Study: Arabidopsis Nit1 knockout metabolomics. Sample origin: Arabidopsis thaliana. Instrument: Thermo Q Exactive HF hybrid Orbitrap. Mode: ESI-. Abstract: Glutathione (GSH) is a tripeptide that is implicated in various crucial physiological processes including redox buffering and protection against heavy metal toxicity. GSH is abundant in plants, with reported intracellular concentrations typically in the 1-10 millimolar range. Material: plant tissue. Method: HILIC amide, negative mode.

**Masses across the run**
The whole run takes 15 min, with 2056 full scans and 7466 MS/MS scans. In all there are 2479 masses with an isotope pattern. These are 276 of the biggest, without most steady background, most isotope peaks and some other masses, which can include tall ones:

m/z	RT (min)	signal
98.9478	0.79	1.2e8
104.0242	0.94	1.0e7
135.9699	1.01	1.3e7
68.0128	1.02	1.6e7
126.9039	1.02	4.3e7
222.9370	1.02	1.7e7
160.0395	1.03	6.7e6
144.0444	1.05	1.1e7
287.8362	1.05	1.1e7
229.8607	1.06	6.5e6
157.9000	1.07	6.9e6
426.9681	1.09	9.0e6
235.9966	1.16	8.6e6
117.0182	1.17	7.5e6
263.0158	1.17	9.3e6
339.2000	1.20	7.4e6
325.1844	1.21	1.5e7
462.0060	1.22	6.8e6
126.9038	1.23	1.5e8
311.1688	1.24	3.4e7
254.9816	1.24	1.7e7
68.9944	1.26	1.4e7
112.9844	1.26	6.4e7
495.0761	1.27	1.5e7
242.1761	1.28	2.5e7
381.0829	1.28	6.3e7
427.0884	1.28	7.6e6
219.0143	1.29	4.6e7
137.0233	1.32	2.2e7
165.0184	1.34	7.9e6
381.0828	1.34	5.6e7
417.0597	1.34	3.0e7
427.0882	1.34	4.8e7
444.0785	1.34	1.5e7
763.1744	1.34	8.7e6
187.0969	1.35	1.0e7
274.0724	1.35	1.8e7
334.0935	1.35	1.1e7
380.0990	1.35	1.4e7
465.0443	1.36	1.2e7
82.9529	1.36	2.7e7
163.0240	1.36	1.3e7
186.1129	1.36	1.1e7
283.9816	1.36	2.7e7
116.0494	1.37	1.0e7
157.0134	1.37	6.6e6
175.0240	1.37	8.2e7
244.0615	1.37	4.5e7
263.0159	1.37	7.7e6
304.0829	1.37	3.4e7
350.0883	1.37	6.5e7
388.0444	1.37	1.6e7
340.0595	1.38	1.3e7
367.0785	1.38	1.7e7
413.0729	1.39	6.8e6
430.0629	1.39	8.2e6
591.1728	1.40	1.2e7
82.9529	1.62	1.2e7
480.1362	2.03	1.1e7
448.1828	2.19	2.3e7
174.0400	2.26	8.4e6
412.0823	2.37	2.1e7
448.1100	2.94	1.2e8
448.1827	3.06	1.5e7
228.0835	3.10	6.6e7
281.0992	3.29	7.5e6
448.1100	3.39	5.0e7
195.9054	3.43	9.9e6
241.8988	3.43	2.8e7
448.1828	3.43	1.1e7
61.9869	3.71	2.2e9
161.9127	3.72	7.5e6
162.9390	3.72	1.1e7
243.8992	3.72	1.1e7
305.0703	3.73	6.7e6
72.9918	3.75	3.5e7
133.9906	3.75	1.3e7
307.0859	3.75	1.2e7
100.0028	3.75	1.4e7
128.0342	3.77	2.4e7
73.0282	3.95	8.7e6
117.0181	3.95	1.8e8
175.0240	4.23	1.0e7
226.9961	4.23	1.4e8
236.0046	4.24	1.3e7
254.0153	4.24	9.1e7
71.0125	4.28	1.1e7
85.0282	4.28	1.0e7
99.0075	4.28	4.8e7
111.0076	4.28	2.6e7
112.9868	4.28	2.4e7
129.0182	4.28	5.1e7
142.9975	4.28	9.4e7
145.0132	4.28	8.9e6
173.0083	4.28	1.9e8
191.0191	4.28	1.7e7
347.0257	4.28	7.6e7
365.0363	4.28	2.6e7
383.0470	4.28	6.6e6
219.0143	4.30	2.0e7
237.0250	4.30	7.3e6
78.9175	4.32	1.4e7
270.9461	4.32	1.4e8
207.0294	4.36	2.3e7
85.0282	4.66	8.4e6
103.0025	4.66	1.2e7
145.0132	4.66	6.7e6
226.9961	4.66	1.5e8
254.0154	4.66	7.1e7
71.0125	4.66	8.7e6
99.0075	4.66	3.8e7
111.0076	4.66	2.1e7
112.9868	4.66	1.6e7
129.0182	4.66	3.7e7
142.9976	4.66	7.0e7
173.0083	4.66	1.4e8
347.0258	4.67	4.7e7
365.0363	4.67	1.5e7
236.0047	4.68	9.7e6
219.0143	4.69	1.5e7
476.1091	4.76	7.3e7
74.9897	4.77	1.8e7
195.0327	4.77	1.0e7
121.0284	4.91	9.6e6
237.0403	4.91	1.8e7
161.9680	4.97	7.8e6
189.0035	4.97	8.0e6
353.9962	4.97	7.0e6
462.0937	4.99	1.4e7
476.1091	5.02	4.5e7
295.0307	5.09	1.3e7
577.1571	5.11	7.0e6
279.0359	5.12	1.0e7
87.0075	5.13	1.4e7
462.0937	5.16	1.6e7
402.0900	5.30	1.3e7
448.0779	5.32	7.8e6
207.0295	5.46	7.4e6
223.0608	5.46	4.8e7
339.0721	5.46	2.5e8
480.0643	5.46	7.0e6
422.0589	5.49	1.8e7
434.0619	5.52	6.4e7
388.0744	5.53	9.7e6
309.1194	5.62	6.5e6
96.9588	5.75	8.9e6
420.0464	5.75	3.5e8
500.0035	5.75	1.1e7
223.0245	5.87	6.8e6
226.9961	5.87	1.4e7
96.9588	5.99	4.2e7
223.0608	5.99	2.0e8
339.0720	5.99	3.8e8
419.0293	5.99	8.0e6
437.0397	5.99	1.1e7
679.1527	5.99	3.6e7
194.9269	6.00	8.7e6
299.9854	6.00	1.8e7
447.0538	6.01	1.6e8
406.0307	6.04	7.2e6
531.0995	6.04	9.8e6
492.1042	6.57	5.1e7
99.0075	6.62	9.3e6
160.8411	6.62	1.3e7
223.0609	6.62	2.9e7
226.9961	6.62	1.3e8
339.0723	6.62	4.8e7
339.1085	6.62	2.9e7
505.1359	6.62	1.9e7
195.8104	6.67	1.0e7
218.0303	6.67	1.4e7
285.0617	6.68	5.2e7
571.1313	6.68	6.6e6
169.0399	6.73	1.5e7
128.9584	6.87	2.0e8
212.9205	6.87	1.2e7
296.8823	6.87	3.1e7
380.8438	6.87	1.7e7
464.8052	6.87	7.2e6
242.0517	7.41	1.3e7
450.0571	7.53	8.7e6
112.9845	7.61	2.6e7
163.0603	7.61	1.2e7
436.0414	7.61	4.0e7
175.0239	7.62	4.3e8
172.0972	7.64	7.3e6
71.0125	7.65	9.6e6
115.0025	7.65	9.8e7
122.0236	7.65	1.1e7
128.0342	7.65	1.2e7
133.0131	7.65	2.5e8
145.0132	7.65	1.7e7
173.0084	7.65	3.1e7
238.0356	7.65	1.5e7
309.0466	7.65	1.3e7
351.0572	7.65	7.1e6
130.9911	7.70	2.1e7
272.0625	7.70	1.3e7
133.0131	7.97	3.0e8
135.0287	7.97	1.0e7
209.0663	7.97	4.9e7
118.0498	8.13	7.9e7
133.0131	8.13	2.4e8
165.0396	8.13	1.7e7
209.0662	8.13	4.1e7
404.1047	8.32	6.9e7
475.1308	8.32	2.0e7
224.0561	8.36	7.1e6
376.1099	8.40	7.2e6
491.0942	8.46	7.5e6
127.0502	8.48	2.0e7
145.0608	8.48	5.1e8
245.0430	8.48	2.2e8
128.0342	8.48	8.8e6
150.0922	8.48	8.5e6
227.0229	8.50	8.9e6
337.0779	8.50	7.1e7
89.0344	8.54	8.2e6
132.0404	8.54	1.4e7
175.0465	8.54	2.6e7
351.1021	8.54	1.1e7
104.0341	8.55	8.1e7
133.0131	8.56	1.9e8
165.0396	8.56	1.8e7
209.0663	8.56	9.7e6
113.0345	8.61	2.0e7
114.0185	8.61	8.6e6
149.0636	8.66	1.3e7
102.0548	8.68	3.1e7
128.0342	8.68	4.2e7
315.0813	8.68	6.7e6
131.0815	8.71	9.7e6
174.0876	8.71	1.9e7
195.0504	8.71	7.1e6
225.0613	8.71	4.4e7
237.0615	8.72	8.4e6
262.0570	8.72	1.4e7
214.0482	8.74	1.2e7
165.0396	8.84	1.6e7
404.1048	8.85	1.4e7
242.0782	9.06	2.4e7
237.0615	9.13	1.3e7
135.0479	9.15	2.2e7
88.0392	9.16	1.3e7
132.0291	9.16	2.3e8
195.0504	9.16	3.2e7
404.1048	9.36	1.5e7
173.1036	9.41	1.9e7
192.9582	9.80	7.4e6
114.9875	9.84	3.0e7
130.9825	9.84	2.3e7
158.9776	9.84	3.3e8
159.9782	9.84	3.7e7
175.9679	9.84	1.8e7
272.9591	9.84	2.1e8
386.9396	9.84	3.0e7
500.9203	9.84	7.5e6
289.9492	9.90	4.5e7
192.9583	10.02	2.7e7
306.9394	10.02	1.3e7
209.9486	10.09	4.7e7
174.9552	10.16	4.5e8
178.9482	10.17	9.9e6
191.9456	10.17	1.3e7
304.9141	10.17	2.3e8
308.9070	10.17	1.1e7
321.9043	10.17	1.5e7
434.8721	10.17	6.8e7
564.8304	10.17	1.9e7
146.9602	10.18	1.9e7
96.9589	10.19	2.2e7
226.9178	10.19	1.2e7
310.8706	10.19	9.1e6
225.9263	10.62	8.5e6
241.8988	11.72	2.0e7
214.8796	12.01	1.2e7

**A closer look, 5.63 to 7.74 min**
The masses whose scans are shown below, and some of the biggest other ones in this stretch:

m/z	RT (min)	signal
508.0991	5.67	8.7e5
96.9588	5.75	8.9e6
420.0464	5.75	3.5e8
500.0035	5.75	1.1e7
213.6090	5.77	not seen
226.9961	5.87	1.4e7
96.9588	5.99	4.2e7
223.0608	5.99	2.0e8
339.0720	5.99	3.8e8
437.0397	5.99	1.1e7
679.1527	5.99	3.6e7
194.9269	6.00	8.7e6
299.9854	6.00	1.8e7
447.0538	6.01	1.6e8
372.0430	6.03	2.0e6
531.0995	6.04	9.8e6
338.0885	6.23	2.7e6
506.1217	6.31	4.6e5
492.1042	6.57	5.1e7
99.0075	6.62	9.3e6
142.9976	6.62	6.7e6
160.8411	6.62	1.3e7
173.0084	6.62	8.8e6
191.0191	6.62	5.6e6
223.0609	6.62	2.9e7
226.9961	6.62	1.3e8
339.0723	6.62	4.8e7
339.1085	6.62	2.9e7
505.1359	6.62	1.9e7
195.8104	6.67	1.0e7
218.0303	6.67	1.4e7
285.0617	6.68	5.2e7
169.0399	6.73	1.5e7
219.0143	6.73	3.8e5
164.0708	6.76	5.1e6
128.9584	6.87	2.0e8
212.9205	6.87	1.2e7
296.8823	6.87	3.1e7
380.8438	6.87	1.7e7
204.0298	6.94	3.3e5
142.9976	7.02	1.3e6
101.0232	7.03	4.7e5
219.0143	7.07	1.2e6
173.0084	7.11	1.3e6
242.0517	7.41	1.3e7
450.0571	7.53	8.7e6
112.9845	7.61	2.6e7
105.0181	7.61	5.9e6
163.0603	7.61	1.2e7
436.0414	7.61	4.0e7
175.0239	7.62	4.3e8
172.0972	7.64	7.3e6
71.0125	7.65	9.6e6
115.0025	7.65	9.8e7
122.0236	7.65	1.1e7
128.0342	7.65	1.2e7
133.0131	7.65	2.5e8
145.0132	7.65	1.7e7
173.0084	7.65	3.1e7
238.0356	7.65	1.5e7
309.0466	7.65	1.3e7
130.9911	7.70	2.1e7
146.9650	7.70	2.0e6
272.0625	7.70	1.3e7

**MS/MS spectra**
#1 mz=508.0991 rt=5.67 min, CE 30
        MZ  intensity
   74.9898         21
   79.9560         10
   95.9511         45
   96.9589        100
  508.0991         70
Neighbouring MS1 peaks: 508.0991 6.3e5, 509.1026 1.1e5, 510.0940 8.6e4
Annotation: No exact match. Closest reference: (Methylsulfanyl)octyl glucosinolate, CSCCCCCCCCC(=NOS(=O)(=O)O)SC1OC(CO)C(O)C(O)C1O ([M-H]- 476.1088), shifted by +31.9898 (+O2). That gives C16H31NO11S3 ([M-H]-). Likely change: two more oxygens.
Fragment ions:
  m/z 74.9898 C2H3OS-
  m/z 96.9589 HO4S-
  m/z 508.0991 C16H30NO11S3- (precursor)

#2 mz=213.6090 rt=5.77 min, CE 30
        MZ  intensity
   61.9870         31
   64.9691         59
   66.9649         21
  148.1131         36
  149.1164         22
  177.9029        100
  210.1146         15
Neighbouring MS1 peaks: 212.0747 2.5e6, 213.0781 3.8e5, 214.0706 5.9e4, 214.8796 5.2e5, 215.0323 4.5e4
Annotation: Likely inorganic or metal-containing ion. Estimated probability 0.65.

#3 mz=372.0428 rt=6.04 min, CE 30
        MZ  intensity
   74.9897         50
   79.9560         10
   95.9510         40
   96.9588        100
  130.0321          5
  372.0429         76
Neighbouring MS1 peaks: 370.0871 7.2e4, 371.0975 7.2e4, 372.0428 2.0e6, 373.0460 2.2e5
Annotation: Level 3: related to the [M-H]- ion of 2-Hydroxy-3-butenyl-glucosinolate, C=CC(O)CC(=NOS(=O)(=O)O)SC1OC(CO)C(O)C(O)C1O, with -O (-15.9949 Da). So [M-H]- of C11H19NO9S2. Treat the relationship as a lead only.
Fragment ions:
  m/z 74.9897 C2H3OS-
  m/z 96.9588 HO4S-
  m/z 130.0321 C5H8NOS-
  m/z 372.0429 C11H18NO9S2- (precursor)

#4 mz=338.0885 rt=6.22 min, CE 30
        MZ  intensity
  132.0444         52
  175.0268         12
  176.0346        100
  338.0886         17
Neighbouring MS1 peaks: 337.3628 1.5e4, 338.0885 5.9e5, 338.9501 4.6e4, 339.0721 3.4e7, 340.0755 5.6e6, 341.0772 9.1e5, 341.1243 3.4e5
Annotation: Losses from the precursor: C6H10O5 to 176.0346. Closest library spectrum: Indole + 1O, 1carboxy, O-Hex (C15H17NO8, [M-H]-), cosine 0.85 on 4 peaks; too weak to name it.

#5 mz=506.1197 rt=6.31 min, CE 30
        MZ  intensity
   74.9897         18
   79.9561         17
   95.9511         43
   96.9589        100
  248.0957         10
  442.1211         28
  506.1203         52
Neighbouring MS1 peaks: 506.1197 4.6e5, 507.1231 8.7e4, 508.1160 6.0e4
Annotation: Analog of (Methylsulfinyl)pentyl glucosinolate (CS(=O)CCCCCC(=NOS(=O)(=O)O)SC1OC(CO)C(O)C(O)C1O); mass difference +56.0626, +C4H8. Likely C17H33NO10S3, observed as [M-H]-.
Fragment ions:
  m/z 74.9897 C2H3OS-
  m/z 96.9589 HO4S-
  m/z 248.0957 C10H18NO4S-
  m/z 506.1203 C17H32NO10S3- (precursor)

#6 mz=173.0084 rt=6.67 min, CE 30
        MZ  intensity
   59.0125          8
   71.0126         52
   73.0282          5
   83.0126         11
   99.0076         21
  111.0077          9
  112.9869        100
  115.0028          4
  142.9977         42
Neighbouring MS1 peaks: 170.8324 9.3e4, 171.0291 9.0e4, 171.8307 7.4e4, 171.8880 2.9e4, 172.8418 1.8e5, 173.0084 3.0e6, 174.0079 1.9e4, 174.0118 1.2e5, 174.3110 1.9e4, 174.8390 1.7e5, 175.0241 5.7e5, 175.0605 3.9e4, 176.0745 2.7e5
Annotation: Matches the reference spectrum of Dehydroascorbic acid. Formula C6H6O6, ion [M-H]-, structure O=C1OC(C(O)CO)C(=O)C1=O.
Fragment ions:
  m/z 59.0125 C2H3O2- acetate or sugar cross-ring ion
  m/z 71.0126 C3H3O2-
  m/z 73.0282 C3H5O2- loss of C3O4
  m/z 83.0126 C4H3O2- loss of C2H2O4
  m/z 99.0076 C4H3O3- loss of C2H2O3
  m/z 111.0077 C5H3O3- loss of CH2O3
  m/z 112.9869 C4HO4- loss of C2H4O2
  m/z 115.0028 C4H3O4- loss of C2H2O2
  m/z 142.9977 C5H3O5- loss of CH2O

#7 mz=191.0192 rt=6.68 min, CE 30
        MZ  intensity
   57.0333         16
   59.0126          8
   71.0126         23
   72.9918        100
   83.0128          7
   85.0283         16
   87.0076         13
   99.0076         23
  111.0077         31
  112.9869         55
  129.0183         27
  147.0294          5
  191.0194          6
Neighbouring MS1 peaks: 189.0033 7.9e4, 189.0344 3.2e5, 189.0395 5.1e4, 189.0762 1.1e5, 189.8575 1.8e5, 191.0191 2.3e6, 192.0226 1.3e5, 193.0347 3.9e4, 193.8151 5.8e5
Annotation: Level 3: related to the [M-H]- ion of sorbosonic acid, O=C(O)C(=O)C(O)C(O)C(O)CO, with -H2 (-2.0157 Da). That gives C6H8O7 ([M-H]-). The link is tentative.
Fragment ions:
  m/z 57.0333 C3H5O-
  m/z 59.0126 C2H3O2-
  m/z 71.0126 C3H3O2-
  m/z 72.9918 C2HO3-
  m/z 83.0128 C4H3O2-
  m/z 85.0283 C4H5O2-
  m/z 87.0076 C3H3O3-
  m/z 99.0076 C4H3O3- loss of C2H4O4
  m/z 111.0077 C5H3O3- loss of CH4O4
  m/z 129.0183 C5H5O4- loss of CH2O3
  m/z 147.0294 C5H7O5- loss of CO2
  m/z 191.0194 C6H7O7- (precursor)

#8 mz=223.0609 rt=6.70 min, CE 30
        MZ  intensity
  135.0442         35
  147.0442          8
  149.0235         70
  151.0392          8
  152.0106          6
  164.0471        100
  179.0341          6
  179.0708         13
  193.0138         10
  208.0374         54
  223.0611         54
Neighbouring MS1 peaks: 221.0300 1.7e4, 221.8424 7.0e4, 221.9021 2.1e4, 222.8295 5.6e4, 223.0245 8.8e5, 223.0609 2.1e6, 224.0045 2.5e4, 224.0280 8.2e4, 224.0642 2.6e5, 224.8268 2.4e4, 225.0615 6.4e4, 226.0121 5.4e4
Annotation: C11H12O5, seen as [M-H]-. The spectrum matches Sinapic acid, COc1cc(C=CC(=O)O)cc(OC)c1O (MSI level 2).
Fragment ions:
  m/z 135.0442 C8H7O2- loss of C3H4O3
  m/z 147.0442 C9H7O2- loss of C2H4O3
  m/z 149.0235 C8H5O3- loss of C3H6O2
  m/z 151.0392 C8H7O3- loss of C3H4O2
  m/z 164.0471 C9H8O3-•
  m/z 179.0708 C10H11O3- loss of CO2
  m/z 193.0138 C9H5O5- loss of C2H6
  m/z 208.0374 C10H8O5-•
  m/z 223.0611 C11H11O5- (precursor)

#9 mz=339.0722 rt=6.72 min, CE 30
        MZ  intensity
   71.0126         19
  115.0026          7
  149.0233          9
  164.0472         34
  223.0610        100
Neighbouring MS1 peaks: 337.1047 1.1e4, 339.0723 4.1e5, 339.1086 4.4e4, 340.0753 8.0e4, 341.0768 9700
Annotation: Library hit: Sinapoyl malate; C15H16O9; [M-H]-; O(C(=O)C=Cc1cc(OC)c(O)c(OC)c1)C(CC(=O)O)C(=O)O.
Fragment ions:
  m/z 71.0126 C3H3O2-
  m/z 115.0026 C4H3O4-
  m/z 149.0233 C8H5O3-
  m/z 164.0472 C9H8O3-•

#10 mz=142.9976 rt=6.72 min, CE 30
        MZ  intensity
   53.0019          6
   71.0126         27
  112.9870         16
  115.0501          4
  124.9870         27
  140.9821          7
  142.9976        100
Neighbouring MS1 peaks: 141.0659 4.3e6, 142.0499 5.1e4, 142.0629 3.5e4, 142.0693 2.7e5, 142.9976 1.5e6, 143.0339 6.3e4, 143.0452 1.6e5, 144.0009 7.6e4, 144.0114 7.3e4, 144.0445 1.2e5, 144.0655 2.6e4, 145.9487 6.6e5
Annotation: Composition C5H3O5-; not identified further. Estimated probability 1.00.
Fragment ions:
  m/z 53.0019 C3HO- loss of C2H2O4
  m/z 71.0126 C3H3O2- loss of C2O3
  m/z 112.9870 C4HO4- loss of CH2O
  m/z 142.9976 C5H3O5- (precursor)

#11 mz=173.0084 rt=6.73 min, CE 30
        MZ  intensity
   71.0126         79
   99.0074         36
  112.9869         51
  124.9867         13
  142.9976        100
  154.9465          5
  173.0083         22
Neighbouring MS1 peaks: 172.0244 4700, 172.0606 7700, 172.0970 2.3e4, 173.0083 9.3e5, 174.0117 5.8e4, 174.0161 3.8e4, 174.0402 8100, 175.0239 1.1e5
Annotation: Putatively Dehydroascorbic acid (C6H6O6, [M-H]-): O=C1OC(C(O)CO)C(=O)C1=O.
Fragment ions:
  m/z 71.0126 C3H3O2-
  m/z 99.0074 C4H3O3- loss of C2H2O3
  m/z 112.9869 C4HO4- loss of C2H4O2
  m/z 142.9976 C5H3O5- loss of CH2O
  m/z 173.0083 C6H5O6- (precursor)

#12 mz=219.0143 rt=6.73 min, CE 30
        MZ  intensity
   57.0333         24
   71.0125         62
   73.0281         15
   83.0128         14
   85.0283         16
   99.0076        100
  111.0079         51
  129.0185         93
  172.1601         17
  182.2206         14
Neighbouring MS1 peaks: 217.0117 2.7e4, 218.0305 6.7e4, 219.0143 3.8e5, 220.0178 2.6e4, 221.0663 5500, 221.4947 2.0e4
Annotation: Composition C7H7O8-; not identified further. Estimated probability 0.99.
Fragment ions:
  m/z 57.0333 C3H5O-
  m/z 71.0125 C3H3O2-
  m/z 73.0281 C3H5O2-
  m/z 83.0128 C4H3O2-
  m/z 85.0283 C4H5O2-
  m/z 99.0076 C4H3O3-
  m/z 111.0079 C5H3O3-
  m/z 129.0185 C5H5O4- loss of C2H2O4

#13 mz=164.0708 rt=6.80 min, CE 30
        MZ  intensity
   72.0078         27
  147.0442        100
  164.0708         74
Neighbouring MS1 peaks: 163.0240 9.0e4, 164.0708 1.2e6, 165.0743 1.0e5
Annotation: [M-H]- of C9H11NO2: Phenylalanine, NC(Cc1ccccc1)C(=O)O. Estimated probability 0.97.
Fragment ions:
  m/z 72.0078 C2H2NO2- loss of C7H8
  m/z 147.0442 C9H7O2- loss of NH3
  m/z 164.0708 C9H10NO2- (precursor)
Ranked candidates for C9H11NO2 [M-H]-:
  Phenylalanine, NC(Cc1ccccc1)C(=O)O 0.97
  something else 0.03

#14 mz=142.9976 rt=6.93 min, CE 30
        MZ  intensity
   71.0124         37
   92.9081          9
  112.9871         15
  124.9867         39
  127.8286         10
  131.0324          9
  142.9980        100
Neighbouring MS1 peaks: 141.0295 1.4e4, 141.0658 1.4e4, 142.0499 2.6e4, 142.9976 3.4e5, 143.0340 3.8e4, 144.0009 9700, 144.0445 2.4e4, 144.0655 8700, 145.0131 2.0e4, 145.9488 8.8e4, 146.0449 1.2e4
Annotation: Composition C5H3O5-; not identified further. Estimated probability 1.00.
Fragment ions:
  m/z 71.0124 C3H3O2- loss of C2O3
  m/z 112.9871 C4HO4- loss of CH2O
  m/z 142.9980 C5H3O5- (precursor)

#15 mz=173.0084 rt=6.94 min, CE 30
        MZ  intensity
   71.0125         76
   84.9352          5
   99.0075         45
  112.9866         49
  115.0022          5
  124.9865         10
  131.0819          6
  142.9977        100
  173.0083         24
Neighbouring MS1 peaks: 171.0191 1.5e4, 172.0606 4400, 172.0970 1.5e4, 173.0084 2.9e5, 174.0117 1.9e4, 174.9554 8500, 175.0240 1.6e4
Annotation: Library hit: Dehydroascorbic acid; C6H6O6; [M-H]-; O=C1OC(C(O)CO)C(=O)C1=O.
Fragment ions:
  m/z 71.0125 C3H3O2-
  m/z 99.0075 C4H3O3- loss of C2H2O3
  m/z 112.9866 C4HO4- loss of C2H4O2
  m/z 115.0022 C4H3O4- loss of C2H2O2
  m/z 142.9977 C5H3O5- loss of CH2O
  m/z 173.0083 C6H5O6- (precursor)

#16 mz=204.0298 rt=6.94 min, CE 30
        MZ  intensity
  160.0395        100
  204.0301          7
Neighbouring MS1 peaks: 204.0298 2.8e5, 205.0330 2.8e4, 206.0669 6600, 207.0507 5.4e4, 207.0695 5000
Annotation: Ion C10H6NO4-, likely [M-H]- of C10H7NO4; structure open. Estimated probability 0.99.
Fragment ions:
  m/z 160.0395 C9H6NO2- loss of CO2
  m/z 204.0301 C10H6NO4- (precursor)

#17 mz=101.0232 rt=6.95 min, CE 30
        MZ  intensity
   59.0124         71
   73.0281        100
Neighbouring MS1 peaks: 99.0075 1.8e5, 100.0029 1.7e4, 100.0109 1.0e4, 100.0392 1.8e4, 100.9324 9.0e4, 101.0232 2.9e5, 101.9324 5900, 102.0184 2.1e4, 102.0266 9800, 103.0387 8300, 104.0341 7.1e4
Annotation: Composition C4H5O3-; not identified further. Estimated probability 0.91.
Fragment ions:
  m/z 59.0124 C2H3O2- loss of C2H2O
  m/z 73.0281 C3H5O2- loss of CO

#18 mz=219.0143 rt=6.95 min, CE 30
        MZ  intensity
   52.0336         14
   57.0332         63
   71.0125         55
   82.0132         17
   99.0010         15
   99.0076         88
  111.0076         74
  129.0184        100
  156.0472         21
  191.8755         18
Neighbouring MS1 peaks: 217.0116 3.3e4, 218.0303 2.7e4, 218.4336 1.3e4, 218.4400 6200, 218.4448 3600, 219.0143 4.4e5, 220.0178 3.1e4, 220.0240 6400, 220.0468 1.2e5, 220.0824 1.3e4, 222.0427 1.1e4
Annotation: Composition C7H7O8-; not identified further. Estimated probability 0.99.
Fragment ions:
  m/z 57.0332 C3H5O-
  m/z 71.0125 C3H3O2-
  m/z 99.0076 C4H3O3-
  m/z 111.0076 C5H3O3-
  m/z 129.0184 C5H5O4- loss of C2H2O4

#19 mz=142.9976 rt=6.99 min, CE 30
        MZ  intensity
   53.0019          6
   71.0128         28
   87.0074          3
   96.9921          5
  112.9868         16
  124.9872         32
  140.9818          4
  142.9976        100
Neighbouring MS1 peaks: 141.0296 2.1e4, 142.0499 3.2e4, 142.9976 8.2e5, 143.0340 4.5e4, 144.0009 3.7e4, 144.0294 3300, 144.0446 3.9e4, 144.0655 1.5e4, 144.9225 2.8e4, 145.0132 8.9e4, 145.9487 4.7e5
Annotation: Composition C5H3O5-; not identified further. Estimated probability 0.91.
Fragment ions:
  m/z 53.0019 C3HO- loss of C2H2O4
  m/z 71.0128 C3H3O2- loss of C2O3
  m/z 87.0074 C3H3O3- loss of C2O2
  m/z 96.9921 C4HO3- loss of CH2O2
  m/z 112.9868 C4HO4- loss of CH2O
  m/z 142.9976 C5H3O5- (precursor)

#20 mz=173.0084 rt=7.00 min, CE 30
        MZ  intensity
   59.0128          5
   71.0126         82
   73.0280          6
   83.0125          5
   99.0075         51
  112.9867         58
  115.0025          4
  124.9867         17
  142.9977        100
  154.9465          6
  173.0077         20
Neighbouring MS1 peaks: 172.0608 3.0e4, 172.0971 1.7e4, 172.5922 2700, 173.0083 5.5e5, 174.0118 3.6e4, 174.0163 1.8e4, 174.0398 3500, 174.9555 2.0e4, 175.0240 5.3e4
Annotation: [M-H]-, C6H6O6, O=C1OC(C(O)CO)C(=O)C1=O, Dehydroascorbic acid [level 2] Isomers are not excluded.
Fragment ions:
  m/z 59.0128 C2H3O2- acetate or sugar cross-ring ion
  m/z 71.0126 C3H3O2-
  m/z 73.0280 C3H5O2- loss of C3O4
  m/z 83.0125 C4H3O2- loss of C2H2O4
  m/z 99.0075 C4H3O3- loss of C2H2O3
  m/z 112.9867 C4HO4- loss of C2H4O2
  m/z 115.0025 C4H3O4- loss of C2H2O2
  m/z 142.9977 C5H3O5- loss of CH2O
  m/z 173.0077 C6H5O6- (precursor)

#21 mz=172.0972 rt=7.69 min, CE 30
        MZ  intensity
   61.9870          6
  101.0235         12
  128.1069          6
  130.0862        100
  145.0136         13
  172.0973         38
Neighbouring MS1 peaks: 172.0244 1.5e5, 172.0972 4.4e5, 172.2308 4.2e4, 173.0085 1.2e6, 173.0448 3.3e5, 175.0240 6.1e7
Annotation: Tentatively N-acetyl-l-leucine, CC(=O)NC(CC(C)C)C(=O)O or a related isomer (C8H15NO3, [M-H]-). Estimated probability 0.51. Class: Carboxylic acids and derivatives.
Fragment ions:
  m/z 101.0235 C4H5O3- loss of C4H9N
  m/z 128.1069 C7H14NO- loss of CO2
  m/z 130.0862 C6H12NO2- loss of C2H2O
  m/z 172.0973 C8H14NO3- (precursor)

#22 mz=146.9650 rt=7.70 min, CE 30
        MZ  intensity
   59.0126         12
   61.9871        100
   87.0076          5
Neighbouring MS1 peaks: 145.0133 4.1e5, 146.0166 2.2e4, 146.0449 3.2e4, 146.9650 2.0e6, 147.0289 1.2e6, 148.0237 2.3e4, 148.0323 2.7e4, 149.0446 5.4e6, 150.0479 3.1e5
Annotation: Likely inorganic or metal-containing ion. This scan alone may not settle the call. Estimated probability 0.74.

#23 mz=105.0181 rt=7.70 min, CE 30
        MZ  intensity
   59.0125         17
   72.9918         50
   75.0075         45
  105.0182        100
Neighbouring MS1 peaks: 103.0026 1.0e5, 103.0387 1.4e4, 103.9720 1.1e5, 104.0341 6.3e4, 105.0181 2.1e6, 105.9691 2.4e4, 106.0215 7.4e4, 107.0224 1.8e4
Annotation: Best ion formula, uncertain: C3H5O4-. Estimated probability 0.85.
Fragment ions:
  m/z 59.0125 C2H3O2- loss of CH2O2
  m/z 72.9918 C2HO3- loss of CH4O
  m/z 75.0075 C2H3O3- loss of CH2O
  m/z 105.0182 C3H5O4- (precursor)

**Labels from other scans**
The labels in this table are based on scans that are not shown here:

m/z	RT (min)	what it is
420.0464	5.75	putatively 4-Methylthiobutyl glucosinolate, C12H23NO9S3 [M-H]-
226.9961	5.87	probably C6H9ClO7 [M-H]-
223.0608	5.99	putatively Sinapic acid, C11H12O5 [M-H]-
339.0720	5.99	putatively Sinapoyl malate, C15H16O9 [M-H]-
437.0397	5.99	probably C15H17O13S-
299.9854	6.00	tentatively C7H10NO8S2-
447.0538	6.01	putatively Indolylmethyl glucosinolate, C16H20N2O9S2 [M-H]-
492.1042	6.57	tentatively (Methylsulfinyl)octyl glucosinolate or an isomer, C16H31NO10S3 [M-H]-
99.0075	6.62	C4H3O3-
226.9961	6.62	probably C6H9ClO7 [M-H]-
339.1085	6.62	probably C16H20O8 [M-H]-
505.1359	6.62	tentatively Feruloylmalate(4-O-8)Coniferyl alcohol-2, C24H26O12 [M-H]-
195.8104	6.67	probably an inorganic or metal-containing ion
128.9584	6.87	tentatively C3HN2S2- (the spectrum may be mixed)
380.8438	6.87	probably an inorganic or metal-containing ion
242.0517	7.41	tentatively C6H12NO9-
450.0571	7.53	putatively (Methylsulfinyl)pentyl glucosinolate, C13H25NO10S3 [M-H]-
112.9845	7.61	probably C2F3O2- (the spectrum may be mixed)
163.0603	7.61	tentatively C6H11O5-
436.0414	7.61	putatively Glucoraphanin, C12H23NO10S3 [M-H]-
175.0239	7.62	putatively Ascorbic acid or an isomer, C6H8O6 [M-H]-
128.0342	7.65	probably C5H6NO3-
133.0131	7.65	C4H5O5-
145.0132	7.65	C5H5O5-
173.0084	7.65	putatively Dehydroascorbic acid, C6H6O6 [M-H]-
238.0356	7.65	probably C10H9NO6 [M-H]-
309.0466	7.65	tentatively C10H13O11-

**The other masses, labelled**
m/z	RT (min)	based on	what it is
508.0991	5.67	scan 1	probably C16H31NO11S3 [M-H]-
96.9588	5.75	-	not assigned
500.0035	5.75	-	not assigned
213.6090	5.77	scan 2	probably an inorganic or metal-containing ion (not in the survey scan, so doubtful)
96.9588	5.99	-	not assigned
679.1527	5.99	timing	probably [2M-H]- of the molecule that gives 339.0720 (putatively Sinapoyl malate)
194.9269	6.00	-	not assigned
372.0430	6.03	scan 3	probably C11H19NO9S2 [M-H]-
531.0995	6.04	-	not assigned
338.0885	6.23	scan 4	not assigned
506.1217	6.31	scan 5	probably C17H33NO10S3 [M-H]-
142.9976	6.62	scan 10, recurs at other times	C5H3O5- (perhaps background, or a peak's tail)
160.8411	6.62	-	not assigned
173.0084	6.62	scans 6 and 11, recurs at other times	putatively Dehydroascorbic acid, C6H6O6 [M-H]- (perhaps background, or a peak's tail)
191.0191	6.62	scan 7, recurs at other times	probably C6H8O7 [M-H]- (perhaps background, or a peak's tail)
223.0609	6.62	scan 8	putatively Sinapic acid, C11H12O5 [M-H]-
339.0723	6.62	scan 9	putatively Sinapoyl malate, C15H16O9 [M-H]-
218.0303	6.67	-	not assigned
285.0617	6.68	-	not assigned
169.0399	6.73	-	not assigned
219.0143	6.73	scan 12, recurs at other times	C7H7O8- (perhaps background, or a peak's tail)
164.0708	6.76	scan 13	Phenylalanine, C9H11NO2 [M-H]-
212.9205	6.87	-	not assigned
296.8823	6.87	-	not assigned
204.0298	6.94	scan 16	probably C10H7NO4 [M-H]-
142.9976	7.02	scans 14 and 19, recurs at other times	C5H3O5- (perhaps background, or a peak's tail)
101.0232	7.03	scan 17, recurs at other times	C4H5O3- (perhaps background, or a peak's tail)
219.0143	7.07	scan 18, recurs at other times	C7H7O8- (perhaps background, or a peak's tail)
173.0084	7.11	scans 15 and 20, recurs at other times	putatively Dehydroascorbic acid, C6H6O6 [M-H]- (perhaps background, or a peak's tail)
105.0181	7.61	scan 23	tentatively C3H5O4-
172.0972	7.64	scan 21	tentatively N-acetyl-l-leucine or an isomer, C8H15NO3 [M-H]-
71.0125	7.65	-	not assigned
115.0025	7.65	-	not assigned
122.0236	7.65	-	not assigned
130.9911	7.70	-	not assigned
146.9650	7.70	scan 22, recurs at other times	probably an inorganic or metal-containing ion (perhaps background, or a peak's tail)
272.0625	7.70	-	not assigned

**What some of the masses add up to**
- At 5.99 min, 2 masses probably come from one molecule, putatively Sinapoyl malate (C15H16O9): 339.0720 [M-H]- and 679.1527 [2M-H]-.